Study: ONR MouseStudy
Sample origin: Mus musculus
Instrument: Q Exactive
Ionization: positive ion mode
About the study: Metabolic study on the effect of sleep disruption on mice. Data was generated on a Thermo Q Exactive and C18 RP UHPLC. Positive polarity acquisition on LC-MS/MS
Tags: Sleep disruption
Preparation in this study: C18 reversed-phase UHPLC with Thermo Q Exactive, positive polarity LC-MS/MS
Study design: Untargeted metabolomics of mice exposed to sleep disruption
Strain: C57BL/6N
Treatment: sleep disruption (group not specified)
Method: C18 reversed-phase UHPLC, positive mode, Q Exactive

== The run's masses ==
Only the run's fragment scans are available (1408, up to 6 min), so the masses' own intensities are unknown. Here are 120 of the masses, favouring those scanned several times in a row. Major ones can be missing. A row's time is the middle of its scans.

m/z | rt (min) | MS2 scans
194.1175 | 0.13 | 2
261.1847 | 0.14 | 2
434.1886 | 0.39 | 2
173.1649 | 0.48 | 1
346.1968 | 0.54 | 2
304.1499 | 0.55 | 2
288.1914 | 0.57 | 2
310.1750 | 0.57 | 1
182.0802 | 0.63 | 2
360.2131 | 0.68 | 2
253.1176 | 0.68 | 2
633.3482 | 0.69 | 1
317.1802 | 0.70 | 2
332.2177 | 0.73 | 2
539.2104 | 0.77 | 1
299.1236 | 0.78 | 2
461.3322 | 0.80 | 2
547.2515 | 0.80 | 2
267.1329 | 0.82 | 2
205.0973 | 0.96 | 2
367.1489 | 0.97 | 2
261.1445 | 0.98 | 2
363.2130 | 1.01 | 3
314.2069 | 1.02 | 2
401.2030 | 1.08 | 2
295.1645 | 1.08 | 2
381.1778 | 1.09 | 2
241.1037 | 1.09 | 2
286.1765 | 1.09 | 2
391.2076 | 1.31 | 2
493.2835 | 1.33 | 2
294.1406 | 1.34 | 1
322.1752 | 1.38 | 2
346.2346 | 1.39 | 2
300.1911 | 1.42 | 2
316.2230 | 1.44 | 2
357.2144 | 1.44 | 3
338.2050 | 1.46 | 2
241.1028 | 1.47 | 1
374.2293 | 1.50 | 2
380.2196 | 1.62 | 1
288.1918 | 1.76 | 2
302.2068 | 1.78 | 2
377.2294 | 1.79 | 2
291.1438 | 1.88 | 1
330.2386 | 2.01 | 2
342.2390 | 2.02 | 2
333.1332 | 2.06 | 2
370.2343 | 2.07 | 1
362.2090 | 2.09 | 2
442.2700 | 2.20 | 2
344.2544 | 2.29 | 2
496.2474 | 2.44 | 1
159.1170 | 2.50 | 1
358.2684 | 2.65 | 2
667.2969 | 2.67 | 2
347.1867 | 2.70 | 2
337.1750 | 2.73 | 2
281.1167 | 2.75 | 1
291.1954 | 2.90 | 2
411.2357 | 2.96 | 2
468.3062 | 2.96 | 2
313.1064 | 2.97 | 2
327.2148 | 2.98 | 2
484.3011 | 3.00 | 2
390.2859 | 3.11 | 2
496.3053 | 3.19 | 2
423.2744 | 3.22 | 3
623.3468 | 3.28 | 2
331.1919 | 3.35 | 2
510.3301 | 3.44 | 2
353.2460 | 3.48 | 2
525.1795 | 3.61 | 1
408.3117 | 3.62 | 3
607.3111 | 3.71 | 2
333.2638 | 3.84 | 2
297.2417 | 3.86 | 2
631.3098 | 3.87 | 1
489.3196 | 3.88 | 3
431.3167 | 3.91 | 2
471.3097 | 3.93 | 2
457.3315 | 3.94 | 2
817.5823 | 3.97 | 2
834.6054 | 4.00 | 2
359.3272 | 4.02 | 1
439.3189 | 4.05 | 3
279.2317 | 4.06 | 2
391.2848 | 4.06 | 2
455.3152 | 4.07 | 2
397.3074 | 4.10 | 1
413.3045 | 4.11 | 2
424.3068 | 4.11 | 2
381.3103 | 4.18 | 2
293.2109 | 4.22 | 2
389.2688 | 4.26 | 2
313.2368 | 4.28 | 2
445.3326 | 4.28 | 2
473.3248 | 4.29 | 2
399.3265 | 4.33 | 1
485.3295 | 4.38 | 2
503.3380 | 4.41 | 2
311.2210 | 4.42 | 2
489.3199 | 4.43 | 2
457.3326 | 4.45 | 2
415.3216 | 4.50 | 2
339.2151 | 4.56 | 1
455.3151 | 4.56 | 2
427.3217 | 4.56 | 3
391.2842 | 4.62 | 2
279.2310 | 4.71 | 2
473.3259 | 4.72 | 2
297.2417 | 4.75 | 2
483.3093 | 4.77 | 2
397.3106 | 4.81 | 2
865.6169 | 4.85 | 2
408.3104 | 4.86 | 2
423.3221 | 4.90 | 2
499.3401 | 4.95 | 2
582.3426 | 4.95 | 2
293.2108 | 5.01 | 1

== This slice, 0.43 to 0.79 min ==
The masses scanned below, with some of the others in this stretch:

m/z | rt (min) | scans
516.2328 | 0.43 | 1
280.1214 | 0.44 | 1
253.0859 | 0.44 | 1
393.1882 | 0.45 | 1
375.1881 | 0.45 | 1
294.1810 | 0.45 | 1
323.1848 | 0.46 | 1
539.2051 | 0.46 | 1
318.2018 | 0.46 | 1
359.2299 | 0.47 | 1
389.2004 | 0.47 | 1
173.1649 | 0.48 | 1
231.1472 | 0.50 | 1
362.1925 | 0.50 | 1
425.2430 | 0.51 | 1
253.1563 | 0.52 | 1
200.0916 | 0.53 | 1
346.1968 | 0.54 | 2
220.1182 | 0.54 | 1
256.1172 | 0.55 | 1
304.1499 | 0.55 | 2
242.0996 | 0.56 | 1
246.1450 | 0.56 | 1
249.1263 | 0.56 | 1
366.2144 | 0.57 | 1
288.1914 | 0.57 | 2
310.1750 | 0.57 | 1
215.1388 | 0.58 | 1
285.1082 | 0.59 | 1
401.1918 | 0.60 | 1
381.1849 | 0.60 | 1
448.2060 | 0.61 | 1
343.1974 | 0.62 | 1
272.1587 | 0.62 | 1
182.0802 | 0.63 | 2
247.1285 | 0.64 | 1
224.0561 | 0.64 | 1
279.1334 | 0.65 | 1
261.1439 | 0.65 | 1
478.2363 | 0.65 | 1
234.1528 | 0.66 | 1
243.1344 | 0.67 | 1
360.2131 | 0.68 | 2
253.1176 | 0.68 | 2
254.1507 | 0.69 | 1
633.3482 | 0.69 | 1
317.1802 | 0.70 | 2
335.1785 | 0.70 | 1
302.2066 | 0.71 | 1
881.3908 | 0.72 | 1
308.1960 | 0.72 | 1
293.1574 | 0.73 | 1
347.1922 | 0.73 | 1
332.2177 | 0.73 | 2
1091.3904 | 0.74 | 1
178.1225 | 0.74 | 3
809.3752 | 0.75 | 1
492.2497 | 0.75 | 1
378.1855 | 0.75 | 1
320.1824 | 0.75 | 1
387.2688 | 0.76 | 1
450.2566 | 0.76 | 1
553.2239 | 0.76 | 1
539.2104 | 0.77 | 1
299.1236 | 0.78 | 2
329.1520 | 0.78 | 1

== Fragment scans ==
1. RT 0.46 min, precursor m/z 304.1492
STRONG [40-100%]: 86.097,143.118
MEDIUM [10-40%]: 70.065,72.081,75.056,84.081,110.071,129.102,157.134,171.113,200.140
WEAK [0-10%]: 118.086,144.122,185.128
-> C12H22N3O6+; most likely C12H21N3O6 as [M+H]+. No structure assigned. Confidence 0.98.
Fragment ions: 70.065 C4H8N+ | 72.081 C4H10N+ | 75.056 C2H7N2O+ | 84.081 C5H10N+ | 86.097 C5H12N+ | 110.071 C5H8N3+ | 118.086 C5H12NO2+ | 129.102 C6H13N2O+ | 143.118 C7H15N2O+ | 157.134 C8H17N2O+ | 171.113 C8H15N2O2+ | 185.128 C9H17N2O2+ | 200.140 C9H18N3O2+
Candidates for C12H21N3O6 [M+H]+, with the chance of each: Gly-Ile-Asp, CCC(C)C(NC(=O)CN)C(=O)NC(CC(=O)O)C(=O)O 0.10 | Gly-Leu-Asp, CC(C)CC(NC(=O)CN)C(=O)NC(CC(=O)O)C(=O)O 0.06 | not listed 0.84

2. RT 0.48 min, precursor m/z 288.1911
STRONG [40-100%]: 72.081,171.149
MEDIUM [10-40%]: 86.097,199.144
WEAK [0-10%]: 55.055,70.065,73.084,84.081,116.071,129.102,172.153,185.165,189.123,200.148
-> C13H26N3O4+; most likely C13H25N3O4 as [M+H]+. No structure assigned. Confidence 0.99. Class: Polypeptides.
Fragment ions: 72.081 C4H10N+ | 84.081 C5H10N+ | 86.097 C5H12N+ | 171.149 C9H19N2O+ | 185.165 C10H21N2O+ | 189.123 C8H17N2O3+ loss of C5H9NO | 199.144 C10H19N2O2+ loss of C3H7NO2
Candidates for C13H25N3O4 [M+H]+, with the chance of each: Val-Val-Ala, CC(NC(=O)C(NC(=O)C(N)C(C)C)C(C)C)C(=O)O 0.27 | Val-Ala-Val, CC(NC(=O)C(N)C(C)C)C(=O)NC(C(=O)O)C(C)C 0.07 | not listed 0.66

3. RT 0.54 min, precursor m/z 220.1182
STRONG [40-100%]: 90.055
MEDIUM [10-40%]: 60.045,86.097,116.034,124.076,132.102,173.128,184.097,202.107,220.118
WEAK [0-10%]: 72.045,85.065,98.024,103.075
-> [M+H]+, C9H17NO5, CC(C)(CO)C(O)C(=O)NCCC(=O)O, pantothenic acid [level 2]. (Organic oxygen compounds > Organooxygen compounds).
Fragment ions: 72.045 C3H6NO+ | 85.065 C5H9O+ | 86.097 C5H12N+ | 90.055 C3H8NO2+ | 98.024 C4H4NO2+ | 103.075 C5H11O2+ from *C(O)C(C)(C)CO | 116.034 C4H6NO3+ from *C(=O)NCCC(=O)O | 124.076 C7H10NO+ | 184.097 C9H14NO3+ loss of 2 H2O | 202.107 C9H16NO4+ loss of H2O | 220.118 C9H18NO5+ precursor

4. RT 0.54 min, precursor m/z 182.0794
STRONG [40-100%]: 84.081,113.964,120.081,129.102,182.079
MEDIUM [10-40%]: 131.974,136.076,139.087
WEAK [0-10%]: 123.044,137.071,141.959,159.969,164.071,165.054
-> Best ion formula, uncertain: C7H13NNaO3+. This spectrum alone may not be enough to confirm it.

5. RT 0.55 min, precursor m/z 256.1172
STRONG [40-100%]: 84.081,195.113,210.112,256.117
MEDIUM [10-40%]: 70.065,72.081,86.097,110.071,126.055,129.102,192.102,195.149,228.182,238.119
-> Best ion formula, uncertain: C12H18NO5+. A better scan would help confirm this. Confidence 0.80.
Fragment ions: 70.065 C4H8N+ | 72.081 C4H10N+ | 84.081 C5H10N+ | 86.097 C5H12N+ | 126.055 C6H8NO2+ | 192.102 C11H14NO2+ loss of CH2O2 + H2O | 210.112 C11H16NO3+ loss of CH2O2 | 256.117 C12H18NO5+ precursor

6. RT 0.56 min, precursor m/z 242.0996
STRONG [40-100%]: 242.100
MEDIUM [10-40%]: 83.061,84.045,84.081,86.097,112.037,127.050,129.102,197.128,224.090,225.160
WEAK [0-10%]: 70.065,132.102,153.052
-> Comes out with scan 3, and the two masses fit one molecule, C9H17NO5, as [M+H]+ there and [M+Na]+ here. Tentatively pantothenic acid, CC(C)(CO)C(O)C(=O)NCCC(=O)O (C9H17NO5, [M+Na]+). Confidence 0.62.
Fragment ions: 70.065 C4H8N+ | 84.045 C4H6NO+ | 84.081 C5H10N+ | 86.097 C5H12N+ | 112.037 C3H7NNaO2+ | 132.102 C6H14NO2+ | 153.052 C6H10NaO3+ loss of C3H7NO2 | 224.090 C9H15NNaO4+ loss of H2O | 242.100 C9H17NNaO5+ precursor
Candidates for C9H17NO5 [M+Na]+, with the chance of each: pantothenic acid, CC(C)(CO)C(O)C(=O)NCCC(=O)O 0.62 | not listed 0.38

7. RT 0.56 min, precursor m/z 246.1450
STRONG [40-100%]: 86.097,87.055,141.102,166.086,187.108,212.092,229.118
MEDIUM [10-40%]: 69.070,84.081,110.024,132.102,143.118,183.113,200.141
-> C10H20N3O4+; most likely C10H19N3O4 as [M+H]+. No structure assigned. Confidence 0.97. Class: Carboxylic acids and derivatives.
Fragment ions: 69.070 C5H9+ | 84.081 C5H10N+ | 86.097 C5H12N+ | 87.055 C3H7N2O+ | 110.024 C5H4NO2+ | 132.102 C6H14NO2+ | 141.102 C7H13N2O+ | 143.118 C7H15N2O+ | 166.086 C9H12NO2+ | 183.113 C9H15N2O2+ loss of CH5NO2 | 187.108 C8H15N2O3+ loss of C2H5NO | 229.118 C10H17N2O4+ loss of NH3
Candidates for C10H19N3O4 [M+H]+, with the chance of each: Asparaginyl-Isoleucine, CCC(C)C(NC(=O)C(N)CC(N)=O)C(=O)O 0.18 | Asn-Leu, CC(C)CC(NC(=O)C(N)CC(N)=O)C(=O)O 0.04 | not listed 0.78

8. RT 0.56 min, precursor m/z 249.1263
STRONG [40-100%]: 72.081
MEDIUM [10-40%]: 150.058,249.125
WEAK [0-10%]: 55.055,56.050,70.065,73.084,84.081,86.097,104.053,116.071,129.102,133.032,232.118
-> C10H20N2O3S, [M+H]+, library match (level 2). SMILES CSCCC(NC(=O)C(N)C(C)C)C(=O)O. (Organic acids and derivatives / Carboxylic acids and derivatives).
Fragment ions: 55.055 C4H7+ | 56.050 C3H6N+ | 70.065 C4H8N+ | 72.081 C4H10N+ valine immonium | 84.081 C5H10N+ | 86.097 C5H12N+ | 104.053 C4H10NS+ | 133.032 C5H9O2S+ from *C(CCSC)C(=O)O | 150.058 C5H12NO2S+ from *NC(CCSC)C(=O)O | 249.125 C10H21N2O3S+ precursor

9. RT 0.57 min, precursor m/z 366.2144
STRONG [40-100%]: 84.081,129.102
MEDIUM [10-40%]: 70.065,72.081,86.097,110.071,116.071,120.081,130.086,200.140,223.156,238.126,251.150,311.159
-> Tentatively CC(C)CC(N)C(=O)NC(Cc1cnc[nH]1)C(=O)N1CCCC1C(=O)O or a related isomer (C17H27N5O4, [M+H]+). A better scan would help confirm this. Confidence 0.51.
Fragment ions: 70.065 C4H8N+ | 72.081 C4H10N+ | 84.081 C5H10N+ | 86.097 C5H12N+ | 110.071 C5H8N3+ | 116.071 C5H10NO2+ | 120.081 C8H10N+ | 129.102 C6H13N2O+ | 130.086 C6H12NO2+ | 200.140 C9H18N3O2+ | 223.156 C11H19N4O+ | 251.150 C12H19N4O2+ | 311.159 C13H21N5O4+•
Candidates for C17H27N5O4 [M+H]+, with the chance of each: CC(C)CC(N)C(=O)NC(Cc1cnc[nH]1)C(=O)N1CCCC1C(=O)O 0.04 | CC(C)CC(NC(=O)C(N)Cc1cnc[nH]1)C(=O)N1CCCC1C(=O)O 0.03 | CCC(C)C(NC(=O)C(N)Cc1cnc[nH]1)C(=O)N1CCCC1C(=O)O 0.03 | not listed 0.90

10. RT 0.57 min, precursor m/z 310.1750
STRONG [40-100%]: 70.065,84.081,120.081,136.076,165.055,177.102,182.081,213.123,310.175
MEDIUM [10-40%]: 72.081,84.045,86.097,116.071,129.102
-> Tentatively Pro-Pro-Pro, O=C(O)C1CCCN1C(=O)C1CCCN1C(=O)C1CCCN1 or a related isomer (C15H23N3O4, [M+H]+). Confidence 0.61. Class: Polypeptides.
Fragment ions: 70.065 C4H8N+ | 72.081 C4H10N+ | 84.045 C4H6NO+ | 84.081 C5H10N+ | 86.097 C5H12N+ | 116.071 C5H10NO2+ | 120.081 C8H10N+ | 129.102 C6H13N2O+ | 136.076 C8H10NO+ | 165.055 C9H9O3+ | 177.102 C10H13N2O+ | 182.081 C9H12NO3+ | 213.123 C10H17N2O3+ loss of C5H7NO | 310.175 C15H24N3O4+ precursor

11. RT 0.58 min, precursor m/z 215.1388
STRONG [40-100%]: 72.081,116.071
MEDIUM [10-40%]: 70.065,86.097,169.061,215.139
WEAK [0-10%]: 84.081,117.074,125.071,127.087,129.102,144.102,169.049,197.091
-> Level 2: Valylproline | C10H18N2O3 | [M+H]+ | CC(C)C(N)C(=O)N1CCCC1C(=O)O. Belongs to Organic acids and derivatives > Carboxylic acids and derivatives.
Fragment ions: 70.065 C4H8N+ pyrrolinium (proline/pyrrolidine immonium) | 72.081 C4H10N+ valine immonium | 84.081 C5H10N+ | 86.097 C5H12N+ | 116.071 C5H10NO2+ from *N1CCCC1C(=O)O | 125.071 C6H9N2O+ loss of C4H10O2 | 127.087 C6H11N2O+ loss of C4H8O2 | 129.102 C6H13N2O+ loss of C4H6O2 | 215.139 C10H19N2O3+ precursor

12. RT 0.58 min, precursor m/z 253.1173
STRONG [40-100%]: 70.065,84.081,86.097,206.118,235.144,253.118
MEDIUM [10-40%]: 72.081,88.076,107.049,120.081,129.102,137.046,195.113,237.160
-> Best ion formula, uncertain: C10H18N2NaO4+. A better scan would help confirm this. Confidence 0.61.
Fragment ions: 70.065 C4H8N+ | 72.081 C4H10N+ | 84.081 C5H10N+ | 86.097 C5H12N+ | 88.076 C4H10NO+ | 107.049 C7H7O+ | 120.081 C8H10N+ | 129.102 C6H13N2O+ | 195.113 C10H15N2O2+ | 253.118 C10H18N2NaO4+ precursor
Candidates for C10H18N2O4 [M+Na]+, with the chance of each: N,N'-Diacetyl-lysine, CC(=O)NCCCCC(NC(C)=O)C(=O)O 0.24 | not listed 0.76

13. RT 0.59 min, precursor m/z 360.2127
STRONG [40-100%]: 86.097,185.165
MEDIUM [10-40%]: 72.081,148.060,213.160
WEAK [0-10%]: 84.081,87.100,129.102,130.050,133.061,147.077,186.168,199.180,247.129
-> C16H30N3O6+; most likely C16H29N3O6 as [M+H]+. No structure assigned. Confidence 0.96. Class: Polypeptides.
Fragment ions: 72.081 C4H10N+ | 84.081 C5H10N+ | 86.097 C5H12N+ | 129.102 C6H13N2O+ | 147.077 C5H11N2O3+ | 148.060 C5H10NO4+ | 185.165 C10H21N2O+ | 199.180 C11H23N2O+ | 213.160 C11H21N2O2+ | 247.129 C10H19N2O5+
Candidates for C16H29N3O6 [M+H]+, with the chance of each: Leu-Val-Glu, CC(C)CC(N)C(=O)NC(C(=O)NC(CCC(=O)O)C(=O)O)C(C)C 0.18 | Ile-Val-Glu, CCC(C)C(N)C(=O)NC(C(=O)NC(CCC(=O)O)C(=O)O)C(C)C 0.09 | Val-Leu-Glu, CC(C)CC(NC(=O)C(N)C(C)C)C(=O)NC(CCC(=O)O)C(=O)O 0.04 | not listed 0.69

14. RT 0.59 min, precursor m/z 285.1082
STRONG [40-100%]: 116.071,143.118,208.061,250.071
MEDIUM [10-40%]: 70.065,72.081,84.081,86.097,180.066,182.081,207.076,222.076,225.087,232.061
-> Composition C12H17N2O6+; not identified further. Confidence 0.99.
Fragment ions: 70.065 C4H8N+ | 72.081 C4H10N+ | 84.081 C5H10N+ | 86.097 C5H12N+ | 116.071 C5H10NO2+ | 180.066 C9H10NO3+ | 182.081 C9H12NO3+ | 207.076 C10H11N2O3+ loss of C2H6O3 | 208.061 C10H10NO4+ loss of C2H7NO2 | 222.076 C11H12NO4+ loss of CH5NO2 | 225.087 C10H13N2O4+ loss of C2H4O2 | 232.061 C12H10NO4+ loss of 2 H2O + NH3 | 250.071 C12H12NO5+ loss of H2O + NH3

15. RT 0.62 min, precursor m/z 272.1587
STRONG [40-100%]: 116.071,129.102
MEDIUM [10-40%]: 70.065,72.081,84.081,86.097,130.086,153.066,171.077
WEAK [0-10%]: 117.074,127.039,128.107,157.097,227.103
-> C12H22N3O4+; most likely C12H21N3O4 as [M+H]+. No structure assigned. Confidence 0.98. Class: Carboxylic acids and derivatives.
Fragment ions: 70.065 C4H8N+ | 72.081 C4H10N+ | 84.081 C5H10N+ | 86.097 C5H12N+ | 116.071 C5H10NO2+ | 127.039 C6H7O3+ | 128.107 C7H14NO+ | 129.102 C6H13N2O+ | 130.086 C6H12NO2+ | 153.066 C7H9N2O2+ | 157.097 C7H13N2O2+ | 171.077 C7H11N2O3+ | 227.103 C10H15N2O4+ loss of C2H7N
Candidates for C12H21N3O4 [M+H]+, with the chance of each: Gly-Val-Pro, CC(C)C(NC(=O)CN)C(=O)N1CCCC1C(=O)O 0.13 | CCC(C)C(NC(N)=O)C(=O)N1CCCC1C(=O)O (in silico) 0.04 | not listed 0.83

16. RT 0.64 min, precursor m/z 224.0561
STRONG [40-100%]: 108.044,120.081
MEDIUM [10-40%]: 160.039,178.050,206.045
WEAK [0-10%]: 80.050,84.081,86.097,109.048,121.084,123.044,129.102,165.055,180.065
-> C10H10NO5+; most likely C10H9NO5 as [M+H]+. No structure assigned. Confidence 0.73.
Fragment ions: 80.050 C5H6N+ | 108.044 C6H6NO+ | 123.044 C7H7O2+ | 160.039 C9H6NO2+ loss of CH2O2 + H2O | 165.055 C9H9O3+ loss of CHNO2 | 178.050 C9H8NO3+ loss of CH2O2 | 180.065 C9H10NO3+ loss of CO2 | 206.045 C10H8NO4+ loss of H2O
Candidates for C10H9NO5 [M+H]+, with the chance of each: O=Cc1ccc2n1C(CC(=O)O)C(=O)OC2 (in silico) 0.09 | O=C1C=CC(=NC(CC(=O)O)C(=O)O)C=C1 (in silico) 0.04 | not listed 0.87

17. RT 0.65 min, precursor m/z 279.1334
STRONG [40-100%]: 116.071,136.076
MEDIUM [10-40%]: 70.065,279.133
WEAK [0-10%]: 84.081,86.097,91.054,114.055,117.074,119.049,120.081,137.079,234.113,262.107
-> tyrosyl-proline, C14H18N2O4, [M+H]+, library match (level 2). SMILES NC(Cc1ccc(O)cc1)C(=O)N1CCCC1C(=O)O. Class: Organic acids and derivatives > Carboxylic acids and derivatives.
Fragment ions: 70.065 C4H8N+ pyrrolinium (proline/pyrrolidine immonium) | 84.081 C5H10N+ | 86.097 C5H12N+ | 91.054 C7H7+ benzyl/tropylium | 114.055 C5H8NO2+ from *N1CCCC1C(=O)O | 116.071 C5H10NO2+ from *N1CCCC1C(=O)O | 119.049 C8H7O+ | 120.081 C8H10N+ phenylalanine immonium | 136.076 C8H10NO+ tyrosine immonium | 234.113 C13H16NO3+ loss of CH3NO | 262.107 C14H16NO4+ loss of NH3 | 279.133 C14H19N2O4+ precursor

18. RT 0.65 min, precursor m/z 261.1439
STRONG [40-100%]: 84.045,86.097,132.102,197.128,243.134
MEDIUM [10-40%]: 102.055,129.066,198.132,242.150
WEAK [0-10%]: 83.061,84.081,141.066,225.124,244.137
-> Composition C11H21N2O5+; not identified further. Confidence 1.00. Class: Carboxylic acids and derivatives.
Fragment ions: 83.061 C4H7N2+ | 84.045 C4H6NO+ | 84.081 C5H10N+ | 86.097 C5H12N+ | 102.055 C4H8NO2+ | 129.066 C5H9N2O2+ | 132.102 C6H14NO2+ | 141.066 C6H9N2O2+ | 197.128 C10H17N2O2+ loss of CH2O2 + H2O | 225.124 C11H17N2O3+ loss of 2 H2O | 243.134 C11H19N2O4+ loss of H2O

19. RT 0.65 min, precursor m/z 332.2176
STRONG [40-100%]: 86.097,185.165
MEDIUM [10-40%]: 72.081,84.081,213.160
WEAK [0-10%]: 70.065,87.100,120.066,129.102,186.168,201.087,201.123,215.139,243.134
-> C15H30N3O5+; most likely C15H29N3O5 as [M+H]+. No structure assigned. Confidence 0.99.
Fragment ions: 72.081 C4H10N+ | 84.081 C5H10N+ | 86.097 C5H12N+ | 129.102 C6H13N2O+ | 185.165 C10H21N2O+ | 201.087 C8H13N2O4+ | 213.160 C11H21N2O2+ | 215.139 C10H19N2O3+ | 243.134 C11H19N2O4+ loss of C4H11NO
Candidates for C15H29N3O5 [M+H]+, with the chance of each: Leu-Val-Thr, CC(C)CC(N)C(=O)NC(C(=O)NC(C(=O)O)C(C)O)C(C)C 0.09 | Ile-Val-Thr, CCC(C)C(N)C(=O)NC(C(=O)NC(C(=O)O)C(C)O)C(C)C 0.03 | not listed 0.88

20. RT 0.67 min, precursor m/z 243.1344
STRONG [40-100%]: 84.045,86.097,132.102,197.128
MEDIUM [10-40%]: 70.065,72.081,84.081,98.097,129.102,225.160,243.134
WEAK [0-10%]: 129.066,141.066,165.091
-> Composition C11H19N2O4+; not identified further. Confidence 1.00. Class: Carboxylic acids and derivatives.
Fragment ions: 70.065 C4H8N+ | 72.081 C4H10N+ | 84.045 C4H6NO+ | 84.081 C5H10N+ | 86.097 C5H12N+ | 98.097 C6H12N+ | 129.066 C5H9N2O2+ | 129.102 C6H13N2O+ | 132.102 C6H14NO2+ | 141.066 C6H9N2O2+ | 165.091 C10H13O2+ loss of CH6N2O2 | 197.128 C10H17N2O2+ loss of CH2O2 | 243.134 C11H19N2O4+ precursor

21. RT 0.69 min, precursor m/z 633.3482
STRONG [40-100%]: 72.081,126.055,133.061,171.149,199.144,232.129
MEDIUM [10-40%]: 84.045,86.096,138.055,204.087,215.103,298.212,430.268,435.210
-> C27H49N6O11+; most likely C27H48N6O11 as [M+H]+. No structure assigned. Confidence 0.98. Class: Saccharolipids.
Fragment ions: 72.081 C4H10N+ | 84.045 C4H6NO+ | 86.096 C5H12N+ | 126.055 C6H8NO2+ | 133.061 C4H9N2O3+ | 138.055 C7H8NO2+ | 171.149 C9H19N2O+ | 199.144 C10H19N2O2+ | 232.129 C9H18N3O4+ | 298.212 C15H28N3O3+
Candidates for C27H48N6O11 [M+H]+, with the chance of each: CC(=O)NC1C(NC(=O)CC(NC(=O)C(NC(=O)C(NC(=O)C(N)C(C)C)C(C)C)C(C)C)C(=O)O)OC(CO)C(O)C1O (in silico) 0.19 | not listed 0.81

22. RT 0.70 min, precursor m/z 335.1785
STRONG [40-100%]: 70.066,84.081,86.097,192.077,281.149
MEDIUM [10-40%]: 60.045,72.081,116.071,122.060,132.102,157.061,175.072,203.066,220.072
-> Small ions: 116.071 C5H10NO2+, 86.097 C5H12N+, 84.081 C5H10N+, 72.081 C4H10N+, 70.066 C4H8N+, 60.045 C2H6NO+. Commonly read as 86.097 (leucine or isoleucine immonium), 84.081 (lysine or pipecolate immonium), 70.066 (proline immonium), though other structures fit. No formula scored well. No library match.

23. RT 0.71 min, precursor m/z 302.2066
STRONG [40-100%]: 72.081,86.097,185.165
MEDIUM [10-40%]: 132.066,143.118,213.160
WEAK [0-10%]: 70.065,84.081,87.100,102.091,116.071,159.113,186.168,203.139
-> C14H28N3O4+; most likely C14H27N3O4 as [M+H]+. No structure assigned. Confidence 0.71.
Fragment ions: 70.065 C4H8N+ | 72.081 C4H10N+ | 84.081 C5H10N+ | 86.097 C5H12N+ | 102.091 C5H12NO+ | 116.071 C5H10NO2+ | 132.066 C5H10NO3+ | 143.118 C7H15N2O+ | 159.113 C7H15N2O2+ | 185.165 C10H21N2O+ | 203.139 C9H19N2O3+ loss of C5H9NO | 213.160 C11H21N2O2+ loss of C3H7NO2

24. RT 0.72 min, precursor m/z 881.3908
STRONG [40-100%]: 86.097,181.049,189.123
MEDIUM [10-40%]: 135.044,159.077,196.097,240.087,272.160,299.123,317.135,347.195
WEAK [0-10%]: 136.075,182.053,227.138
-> Small ions: 159.077 C6H11N2O3+, 86.097 C5H12N+. Commonly read as 86.097 (leucine or isoleucine immonium), though other structures fit. No formula scored well. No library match.

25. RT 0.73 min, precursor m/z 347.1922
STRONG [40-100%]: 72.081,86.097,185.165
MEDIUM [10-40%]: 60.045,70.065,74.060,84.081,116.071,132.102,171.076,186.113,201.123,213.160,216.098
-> Composition C14H27N4O6+; not identified further. Confidence 1.00. Class: Carboxylic acids and derivatives.
Fragment ions: 60.045 C2H6NO+ | 70.065 C4H8N+ | 72.081 C4H10N+ | 74.060 C3H8NO+ | 84.081 C5H10N+ | 86.097 C5H12N+ | 116.071 C5H10NO2+ | 132.102 C6H14NO2+ | 171.076 C7H11N2O3+ | 185.165 C10H21N2O+ | 186.113 C9H16NO3+ | 201.123 C9H17N2O3+ | 213.160 C11H21N2O2+ | 216.098 C8H14N3O4+

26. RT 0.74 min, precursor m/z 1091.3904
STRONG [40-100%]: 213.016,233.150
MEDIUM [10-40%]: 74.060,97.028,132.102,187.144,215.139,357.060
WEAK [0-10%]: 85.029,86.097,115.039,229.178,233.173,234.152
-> Small ions: 85.029 C4H5O2+, 74.060 C3H8NO+. No formula scored well. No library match.

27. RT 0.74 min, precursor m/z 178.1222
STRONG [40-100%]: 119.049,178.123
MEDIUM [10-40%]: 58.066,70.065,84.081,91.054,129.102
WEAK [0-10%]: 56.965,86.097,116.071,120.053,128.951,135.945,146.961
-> Composition C11H16NO+; not identified further. Confidence 1.00.
Fragment ions: 58.066 C3H8N+ | 70.065 C4H8N+ | 84.081 C5H10N+ loss of C6H6O | 86.097 C5H12N+ loss of C6H4O | 91.054 C7H7+ loss of C4H9NO | 119.049 C8H7O+ loss of C3H9N | 178.123 C11H16NO+ precursor
Candidates for C11H16NO [M]+, with the chance of each: (2-formylphenyl)methyl-trimethylazanium, C[N+](C)(C)Cc1ccccc1C=O 0.38 | (3-formylphenyl)methyl-trimethylazanium, C[N+](C)(C)Cc1cccc(C=O)c1 0.18 | trimethyl(phenacyl)azanium, C[N+](C)(C)CC(=O)c1ccccc1 0.08 | (4-formylphenyl)methyl-trimethylazanium, C[N+](C)(C)Cc1ccc(C=O)cc1 0.05 | not listed 0.31

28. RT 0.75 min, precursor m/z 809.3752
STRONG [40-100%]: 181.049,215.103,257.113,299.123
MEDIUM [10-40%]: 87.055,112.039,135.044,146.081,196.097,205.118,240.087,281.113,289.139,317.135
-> Small ions: 146.081 C6H12NO3+, 112.039 C5H6NO2+, 87.055 C3H7N2O+. No formula scored well. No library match.

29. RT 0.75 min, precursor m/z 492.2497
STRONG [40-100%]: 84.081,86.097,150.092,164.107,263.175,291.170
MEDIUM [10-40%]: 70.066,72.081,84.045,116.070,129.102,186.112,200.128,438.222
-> Small ions: 150.092 C9H12NO+, 116.070 C5H10NO2+, 86.097 C5H12N+, 84.081 C5H10N+, 84.045 C4H6NO+, 72.081 C4H10N+, 70.066 C4H8N+. Commonly read as 86.097 (leucine or isoleucine immonium), 84.081 (lysine or pipecolate immonium), 84.045 (glutamate or glutamine fragment), though other structures fit. Formula candidates: C28H34N3O5+, score 0.09. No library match.

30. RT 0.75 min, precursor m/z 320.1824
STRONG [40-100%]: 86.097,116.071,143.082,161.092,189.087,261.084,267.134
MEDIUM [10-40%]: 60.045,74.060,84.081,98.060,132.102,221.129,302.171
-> C13H26N3O6+; most likely C13H25N3O6 as [M+H]+. No structure assigned. Confidence 0.97. Class: Carboxylic acids and derivatives.
Fragment ions: 60.045 C2H6NO+ | 74.060 C3H8NO+ | 84.081 C5H10N+ | 86.097 C5H12N+ | 98.060 C5H8NO+ | 116.071 C5H10NO2+ | 132.102 C6H14NO2+ | 143.082 C6H11N2O2+ | 161.092 C6H13N2O3+ | 189.087 C7H13N2O4+ | 221.129 C12H17N2O2+ | 267.134 C13H19N2O4+ loss of 2 H2O + NH3 | 302.171 C13H24N3O5+ loss of H2O
Candidates for C13H25N3O6 [M+H]+, with the chance of each: Ser-Thr-Ile, CCC(C)C(NC(=O)C(NC(=O)C(N)CO)C(C)O)C(=O)O 0.11 | Ser-Thr-Leu, CC(C)CC(NC(=O)C(NC(=O)C(N)CO)C(C)O)C(=O)O 0.09 | not listed 0.80

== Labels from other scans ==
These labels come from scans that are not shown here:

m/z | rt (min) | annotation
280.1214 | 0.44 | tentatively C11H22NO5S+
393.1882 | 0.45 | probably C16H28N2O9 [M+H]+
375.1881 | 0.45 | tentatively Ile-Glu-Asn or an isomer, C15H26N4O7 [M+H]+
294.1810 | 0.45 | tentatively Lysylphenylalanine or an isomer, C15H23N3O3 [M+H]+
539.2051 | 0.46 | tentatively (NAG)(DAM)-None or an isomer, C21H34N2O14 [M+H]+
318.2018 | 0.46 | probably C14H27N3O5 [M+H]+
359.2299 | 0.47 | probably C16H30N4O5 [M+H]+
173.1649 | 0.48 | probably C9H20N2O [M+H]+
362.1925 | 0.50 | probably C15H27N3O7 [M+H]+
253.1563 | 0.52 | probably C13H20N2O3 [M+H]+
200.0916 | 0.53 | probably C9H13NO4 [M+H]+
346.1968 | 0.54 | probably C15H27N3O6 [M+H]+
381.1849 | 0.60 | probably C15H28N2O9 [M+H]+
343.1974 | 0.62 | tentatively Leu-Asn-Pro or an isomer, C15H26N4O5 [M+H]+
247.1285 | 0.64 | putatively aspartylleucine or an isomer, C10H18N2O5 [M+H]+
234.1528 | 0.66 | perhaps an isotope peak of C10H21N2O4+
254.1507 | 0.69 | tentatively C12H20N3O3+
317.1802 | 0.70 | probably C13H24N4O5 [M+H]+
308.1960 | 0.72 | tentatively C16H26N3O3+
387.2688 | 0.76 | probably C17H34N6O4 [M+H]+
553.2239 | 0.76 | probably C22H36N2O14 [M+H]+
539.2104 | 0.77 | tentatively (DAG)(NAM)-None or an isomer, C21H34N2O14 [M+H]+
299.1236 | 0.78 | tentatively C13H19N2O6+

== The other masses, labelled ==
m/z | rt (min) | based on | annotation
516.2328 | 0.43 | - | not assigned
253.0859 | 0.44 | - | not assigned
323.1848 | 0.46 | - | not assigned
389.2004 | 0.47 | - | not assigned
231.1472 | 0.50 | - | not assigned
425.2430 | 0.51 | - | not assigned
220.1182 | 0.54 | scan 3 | putatively pantothenic acid, C9H17NO5 [M+H]+
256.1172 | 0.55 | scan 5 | tentatively C12H18NO5+
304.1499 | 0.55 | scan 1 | probably C12H21N3O6 [M+H]+
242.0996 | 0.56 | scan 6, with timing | probably [M+Na]+ of the molecule that gives 220.1182 (putatively pantothenic acid)
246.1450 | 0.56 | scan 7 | probably C10H19N3O4 [M+H]+
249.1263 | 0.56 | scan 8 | putatively CSCCC(NC(=O)C(N)C(C)C)C(=O)O, C10H20N2O3S [M+H]+
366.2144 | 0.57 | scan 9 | tentatively CC(C)CC(N)C(=O)NC(Cc1cnc[nH]1)C(=O)N1CCCC1C(=O)O or an isomer, C17H27N5O4 [M+H]+
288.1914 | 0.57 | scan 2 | probably C13H25N3O4 [M+H]+
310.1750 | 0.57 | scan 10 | tentatively Pro-Pro-Pro or an isomer, C15H23N3O4 [M+H]+
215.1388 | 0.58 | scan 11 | putatively Valylproline, C10H18N2O3 [M+H]+
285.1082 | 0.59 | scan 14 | C12H17N2O6+
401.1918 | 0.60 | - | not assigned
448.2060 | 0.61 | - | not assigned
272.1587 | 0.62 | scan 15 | probably C12H21N3O4 [M+H]+
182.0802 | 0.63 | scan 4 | tentatively C7H13NNaO3+
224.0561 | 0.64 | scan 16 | probably C10H9NO5 [M+H]+
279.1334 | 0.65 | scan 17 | putatively tyrosyl-proline, C14H18N2O4 [M+H]+
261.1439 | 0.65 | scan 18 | C11H21N2O5+
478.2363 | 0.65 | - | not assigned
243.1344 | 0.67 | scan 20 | C11H19N2O4+
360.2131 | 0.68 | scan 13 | probably C16H29N3O6 [M+H]+
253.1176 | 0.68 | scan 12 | tentatively C10H18N2NaO4+
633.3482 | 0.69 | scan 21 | probably C27H48N6O11 [M+H]+
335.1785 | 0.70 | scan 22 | not assigned
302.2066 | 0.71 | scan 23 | probably C14H27N3O4 [M+H]+
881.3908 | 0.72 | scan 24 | not assigned
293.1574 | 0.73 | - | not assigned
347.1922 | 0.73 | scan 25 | C14H27N4O6+
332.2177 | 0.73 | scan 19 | probably C15H29N3O5 [M+H]+
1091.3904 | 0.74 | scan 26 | not assigned
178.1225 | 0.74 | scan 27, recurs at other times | C11H16NO+ (perhaps background, or a peak's tail)
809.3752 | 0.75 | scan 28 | not assigned
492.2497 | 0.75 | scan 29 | not assigned
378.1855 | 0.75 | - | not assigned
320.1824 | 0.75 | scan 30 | probably C13H25N3O6 [M+H]+
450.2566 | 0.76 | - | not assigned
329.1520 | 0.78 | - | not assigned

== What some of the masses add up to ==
- At 0.54 min, 2 masses probably come from one molecule, putatively pantothenic acid (C9H17NO5): 220.1182 [M+H]+ and 242.0996 [M+Na]+.